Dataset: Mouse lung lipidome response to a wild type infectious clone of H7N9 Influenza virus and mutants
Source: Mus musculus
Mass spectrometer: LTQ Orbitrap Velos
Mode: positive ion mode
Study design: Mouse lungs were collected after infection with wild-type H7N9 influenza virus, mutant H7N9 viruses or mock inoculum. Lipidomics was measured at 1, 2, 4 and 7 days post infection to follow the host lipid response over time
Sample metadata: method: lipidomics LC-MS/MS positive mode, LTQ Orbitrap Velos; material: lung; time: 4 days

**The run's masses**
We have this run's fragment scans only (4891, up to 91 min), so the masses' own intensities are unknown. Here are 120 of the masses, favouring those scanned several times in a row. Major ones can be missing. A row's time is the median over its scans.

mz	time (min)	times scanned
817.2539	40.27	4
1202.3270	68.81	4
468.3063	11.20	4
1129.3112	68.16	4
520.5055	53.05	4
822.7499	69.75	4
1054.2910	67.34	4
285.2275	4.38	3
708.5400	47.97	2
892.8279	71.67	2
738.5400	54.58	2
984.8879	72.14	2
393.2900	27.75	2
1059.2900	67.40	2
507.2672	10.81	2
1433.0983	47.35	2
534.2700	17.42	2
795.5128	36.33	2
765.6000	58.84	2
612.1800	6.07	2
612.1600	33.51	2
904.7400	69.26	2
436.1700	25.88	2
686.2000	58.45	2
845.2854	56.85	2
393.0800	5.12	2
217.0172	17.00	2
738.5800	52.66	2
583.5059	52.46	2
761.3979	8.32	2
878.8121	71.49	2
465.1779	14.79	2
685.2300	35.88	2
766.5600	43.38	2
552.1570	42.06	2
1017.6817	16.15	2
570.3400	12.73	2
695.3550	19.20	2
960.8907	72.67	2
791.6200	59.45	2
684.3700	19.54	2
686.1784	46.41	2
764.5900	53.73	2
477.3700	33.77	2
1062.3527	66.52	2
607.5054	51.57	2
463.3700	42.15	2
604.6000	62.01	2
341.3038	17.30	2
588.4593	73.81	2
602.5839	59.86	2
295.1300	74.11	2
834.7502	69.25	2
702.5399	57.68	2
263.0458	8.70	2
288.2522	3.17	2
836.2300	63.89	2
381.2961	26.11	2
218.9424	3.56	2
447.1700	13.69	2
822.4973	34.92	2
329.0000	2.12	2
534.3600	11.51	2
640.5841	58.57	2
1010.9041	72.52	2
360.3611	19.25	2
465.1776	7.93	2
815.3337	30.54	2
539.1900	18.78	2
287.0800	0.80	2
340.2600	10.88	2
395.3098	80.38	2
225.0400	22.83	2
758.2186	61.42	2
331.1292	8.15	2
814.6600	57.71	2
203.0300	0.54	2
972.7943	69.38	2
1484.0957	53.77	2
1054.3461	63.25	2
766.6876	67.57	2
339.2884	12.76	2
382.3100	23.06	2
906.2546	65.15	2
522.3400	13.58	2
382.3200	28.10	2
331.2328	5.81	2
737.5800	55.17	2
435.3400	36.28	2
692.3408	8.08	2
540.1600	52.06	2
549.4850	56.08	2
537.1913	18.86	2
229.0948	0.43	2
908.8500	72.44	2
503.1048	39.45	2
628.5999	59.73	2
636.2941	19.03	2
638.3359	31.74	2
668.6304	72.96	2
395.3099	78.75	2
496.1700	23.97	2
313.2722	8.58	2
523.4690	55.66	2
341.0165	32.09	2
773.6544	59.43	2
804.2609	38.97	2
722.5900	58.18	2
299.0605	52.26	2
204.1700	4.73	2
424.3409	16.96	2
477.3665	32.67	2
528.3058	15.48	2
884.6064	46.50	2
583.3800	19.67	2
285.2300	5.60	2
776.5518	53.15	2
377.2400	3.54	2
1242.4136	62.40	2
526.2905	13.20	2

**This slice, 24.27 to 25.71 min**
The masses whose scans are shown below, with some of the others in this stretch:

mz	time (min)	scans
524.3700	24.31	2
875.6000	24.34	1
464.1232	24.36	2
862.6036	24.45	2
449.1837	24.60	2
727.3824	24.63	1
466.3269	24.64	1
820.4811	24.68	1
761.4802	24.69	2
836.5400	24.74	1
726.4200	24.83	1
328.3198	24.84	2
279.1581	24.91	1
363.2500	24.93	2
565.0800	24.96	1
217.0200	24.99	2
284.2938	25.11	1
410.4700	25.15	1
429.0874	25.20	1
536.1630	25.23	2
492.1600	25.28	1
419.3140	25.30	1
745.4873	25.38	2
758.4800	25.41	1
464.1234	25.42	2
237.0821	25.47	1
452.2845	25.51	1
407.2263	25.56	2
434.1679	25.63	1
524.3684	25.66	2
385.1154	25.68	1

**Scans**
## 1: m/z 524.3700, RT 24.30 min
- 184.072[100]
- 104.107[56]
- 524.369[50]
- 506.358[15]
Level 3: LPC 18:0 | C26H54NO7P | [M+H]+.
Fragment ions:
  524.369 = precursor
  506.358 = C26H53NO6P+ (H2O lost)
  184.072 = C5H15NO4P+
  104.107 = C5H14NO+

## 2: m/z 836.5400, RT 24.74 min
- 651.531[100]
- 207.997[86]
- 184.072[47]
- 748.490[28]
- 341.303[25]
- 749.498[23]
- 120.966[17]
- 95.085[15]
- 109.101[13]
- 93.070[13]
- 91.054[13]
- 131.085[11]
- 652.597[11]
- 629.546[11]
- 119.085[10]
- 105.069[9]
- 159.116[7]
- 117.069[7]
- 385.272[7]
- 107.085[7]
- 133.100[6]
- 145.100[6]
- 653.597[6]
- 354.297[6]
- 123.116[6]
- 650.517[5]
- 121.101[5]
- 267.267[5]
A weak lead: PS 40:6, C46H78NO10P, [M+H]+.
Fragment ions:
  748.490 = C42H71NO8P+ (C4H8O2 lost)
  629.546 = C41H73O4+
  385.272 = C25H37O3+
  354.297 = C21H40NO3+
  341.303 = C21H41O3+
  267.267 = C18H35O+
  184.072 = C5H15NO4P+
  159.116 = C12H15+
  133.100 = C10H13+
  131.085 = C10H11+
  123.116 = C9H15+
  121.101 = C9H13+
  119.085 = C9H11+
  117.069 = C9H9+
  109.101 = C8H13+
  107.085 = C8H11+
  105.069 = C8H9+
  95.085 = C7H11+
  93.070 = C7H9+
  91.054 = C7H7+

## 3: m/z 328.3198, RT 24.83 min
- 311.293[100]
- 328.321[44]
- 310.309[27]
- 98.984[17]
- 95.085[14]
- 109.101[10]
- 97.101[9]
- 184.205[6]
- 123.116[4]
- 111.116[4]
[M+H]+ of C20H41NO2: NAE 18:0, CCCCCCCCCCCCCCCCCC(=O)NCCO, or an isomer much like it.
Chance of each structure for C20H41NO2 [M+H]+:
  NAE 18:0, CCCCCCCCCCCCCCCCCC(=O)NCCO, p=0.37
  something else, p=0.63
Fragment ions:
  328.321 = precursor
  311.293 = C20H39O2+ (NH3 lost)
  310.309 = C20H40NO+ (H2O lost)
  184.205 = C12H26N+
  123.116 = C9H15+
  111.116 = C8H15+
  109.101 = C8H13+
  97.101 = C7H13+
  95.085 = C7H11+

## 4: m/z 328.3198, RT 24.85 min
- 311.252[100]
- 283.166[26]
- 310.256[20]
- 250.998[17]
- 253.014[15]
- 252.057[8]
Ion formula probably C20H42NO2+. Some main peaks are unassigned, so the spectrum may be mixed.

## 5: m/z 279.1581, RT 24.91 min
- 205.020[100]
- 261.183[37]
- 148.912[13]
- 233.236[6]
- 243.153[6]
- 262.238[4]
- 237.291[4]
Ion formula C16H23O4+; adduct and structure open. A better scan would help confirm this. Some main peaks are unassigned, so the spectrum may be mixed.

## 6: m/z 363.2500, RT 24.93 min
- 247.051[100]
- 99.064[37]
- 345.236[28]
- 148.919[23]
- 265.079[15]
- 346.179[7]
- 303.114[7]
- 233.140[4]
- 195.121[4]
Ion formula probably C22H35O4+. A better scan would help confirm this. Some main peaks are unassigned, so the spectrum may be mixed.

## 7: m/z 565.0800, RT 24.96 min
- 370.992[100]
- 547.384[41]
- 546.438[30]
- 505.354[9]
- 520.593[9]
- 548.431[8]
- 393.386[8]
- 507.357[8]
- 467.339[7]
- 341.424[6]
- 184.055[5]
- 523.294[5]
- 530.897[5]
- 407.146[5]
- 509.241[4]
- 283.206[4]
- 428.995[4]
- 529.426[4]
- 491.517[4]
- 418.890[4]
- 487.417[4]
Tentatively dTDP-D-glucose, Cc1cn(C2CC(O)C(COP(=O)(O)OP(=O)(O)OC3OC(CO)C(O)C(O)C3O)O2)c(=O)[nH]c1=O or a related isomer (C16H26N2O16P2, [M+H]+). A better scan would help confirm this.
Fragment ions:
  370.992 = C10H13O11P2+

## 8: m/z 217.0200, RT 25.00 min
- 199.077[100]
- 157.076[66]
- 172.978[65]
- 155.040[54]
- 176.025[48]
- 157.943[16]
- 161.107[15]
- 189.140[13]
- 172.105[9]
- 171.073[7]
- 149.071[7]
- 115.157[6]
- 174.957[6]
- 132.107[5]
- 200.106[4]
No confident match or formula.

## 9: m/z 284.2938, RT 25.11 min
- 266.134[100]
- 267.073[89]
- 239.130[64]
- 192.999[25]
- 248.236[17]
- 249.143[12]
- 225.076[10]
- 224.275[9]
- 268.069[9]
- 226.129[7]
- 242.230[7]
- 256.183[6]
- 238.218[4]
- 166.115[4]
Ion formula probably C18H38NO+. Some main peaks are unassigned, so the spectrum may be mixed.

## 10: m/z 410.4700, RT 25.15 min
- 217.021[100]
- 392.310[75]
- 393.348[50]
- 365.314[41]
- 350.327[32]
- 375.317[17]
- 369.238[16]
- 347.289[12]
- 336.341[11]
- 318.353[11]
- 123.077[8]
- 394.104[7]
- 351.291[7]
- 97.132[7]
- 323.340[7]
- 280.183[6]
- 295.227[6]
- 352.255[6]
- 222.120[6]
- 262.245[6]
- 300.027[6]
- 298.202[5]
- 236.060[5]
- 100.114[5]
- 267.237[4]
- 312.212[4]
Ion formula probably C28H60N+. Some main peaks are unassigned, so the spectrum may be mixed.

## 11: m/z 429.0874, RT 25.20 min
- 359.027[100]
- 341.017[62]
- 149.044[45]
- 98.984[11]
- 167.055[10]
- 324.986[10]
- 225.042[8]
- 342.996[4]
Reads as siloxane background ion.

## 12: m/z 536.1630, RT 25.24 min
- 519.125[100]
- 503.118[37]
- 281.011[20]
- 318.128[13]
Reads as siloxane background ion. A better scan would help confirm this.

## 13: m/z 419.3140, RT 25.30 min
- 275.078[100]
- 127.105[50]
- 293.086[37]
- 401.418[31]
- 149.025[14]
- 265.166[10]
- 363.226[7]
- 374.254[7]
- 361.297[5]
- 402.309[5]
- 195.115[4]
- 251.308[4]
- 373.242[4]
Ion formula probably C26H43O4+. A better scan would help confirm this. Some main peaks are unassigned, so the spectrum may be mixed.

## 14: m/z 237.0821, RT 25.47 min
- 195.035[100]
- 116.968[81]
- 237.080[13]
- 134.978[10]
Reads as inorganic or metal-containing ion.

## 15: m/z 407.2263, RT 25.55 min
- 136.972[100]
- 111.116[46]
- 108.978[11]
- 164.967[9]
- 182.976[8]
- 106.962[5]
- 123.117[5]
Ion C20H39O4S2+, likely [M+H]+ of C20H38O4S2; structure open.
Chance of each structure for C20H38O4S2 [M+H]+:
  CCCCC(CC)COC(=O)CSSCC(=O)OCC(CC)CCCC, p=0.13
  CC(C)CCCCCOC(=O)CSSCC(=O)OCCCCCC(C)C, p=0.12
  octyl 2-[(2-octoxy-2-oxoethyl)disulfanyl]acetate, CCCCCCCCOC(=O)CSSCC(=O)OCCCCCCCC, p=0.06
  something else, p=0.69
Fragment ions:
  182.976 = C4H7O4S2+
  164.967 = C4H5O3S2+
  136.972 = C3H5O2S2+
  123.117 = C9H15+
  111.116 = C8H15+
  108.978 = C2H5OS2+
  106.962 = C2H3OS2+

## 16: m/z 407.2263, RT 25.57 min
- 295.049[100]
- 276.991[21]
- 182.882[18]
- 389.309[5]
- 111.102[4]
Ion formula C20H39O4S2+; adduct and structure open. A better scan would help confirm this. Some main peaks are unassigned, so the spectrum may be mixed.

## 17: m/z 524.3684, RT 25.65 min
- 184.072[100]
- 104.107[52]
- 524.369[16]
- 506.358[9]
Lipid: LPC 18:0 (C26H54NO7P, [M+H]+).
Fragment ions:
  524.369 = precursor
  506.358 = C26H53NO6P+ (H2O lost)
  184.072 = C5H15NO4P+
  104.107 = C5H14NO+

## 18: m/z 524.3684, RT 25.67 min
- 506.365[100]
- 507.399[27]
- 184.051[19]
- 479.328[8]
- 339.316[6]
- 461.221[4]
Ion formula probably C26H55NO7P+.

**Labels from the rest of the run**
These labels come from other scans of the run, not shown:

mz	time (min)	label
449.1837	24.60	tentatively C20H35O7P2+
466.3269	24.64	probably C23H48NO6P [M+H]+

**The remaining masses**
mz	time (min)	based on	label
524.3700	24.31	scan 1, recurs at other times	LPC 18:0, C26H54NO7P [M+H]+ (perhaps background, or a peak's tail)
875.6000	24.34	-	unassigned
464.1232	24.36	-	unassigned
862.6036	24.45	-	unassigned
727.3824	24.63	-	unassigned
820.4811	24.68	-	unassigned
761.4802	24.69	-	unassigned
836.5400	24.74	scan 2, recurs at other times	tentatively PS 40:6, C46H78NO10P [M+H]+ (perhaps background, or a peak's tail)
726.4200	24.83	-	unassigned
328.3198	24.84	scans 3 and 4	NAE 18:0 or an isomer, C20H41NO2 [M+H]+
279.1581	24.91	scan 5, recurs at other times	probably C16H23O4+ (the spectrum may be mixed) (perhaps background, or a peak's tail)
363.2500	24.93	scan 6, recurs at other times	tentatively C22H35O4+ (the spectrum may be mixed) (perhaps background, or a peak's tail)
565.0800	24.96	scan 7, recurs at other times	tentatively dTDP-D-glucose or an isomer, C16H26N2O16P2 [M+H]+ (perhaps background, or a peak's tail)
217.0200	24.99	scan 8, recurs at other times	unassigned (perhaps background, or a peak's tail)
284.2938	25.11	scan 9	tentatively C18H38NO+ (the spectrum may be mixed)
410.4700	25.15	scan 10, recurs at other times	tentatively C28H60N+ (the spectrum may be mixed) (perhaps background, or a peak's tail)
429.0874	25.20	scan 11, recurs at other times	probably a siloxane background ion (perhaps background, or a peak's tail)
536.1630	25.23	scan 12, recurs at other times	probably a siloxane background ion (perhaps background, or a peak's tail)
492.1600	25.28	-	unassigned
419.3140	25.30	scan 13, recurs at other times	tentatively C26H43O4+ (the spectrum may be mixed) (perhaps background, or a peak's tail)
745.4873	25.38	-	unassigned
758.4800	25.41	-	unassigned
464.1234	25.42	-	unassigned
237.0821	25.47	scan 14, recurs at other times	probably an inorganic or metal-containing ion (perhaps background, or a peak's tail)
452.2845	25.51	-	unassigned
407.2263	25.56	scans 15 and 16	probably C20H38O4S2 [M+H]+
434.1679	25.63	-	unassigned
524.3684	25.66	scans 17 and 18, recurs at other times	LPC 18:0, C26H54NO7P [M+H]+ (perhaps background, or a peak's tail)
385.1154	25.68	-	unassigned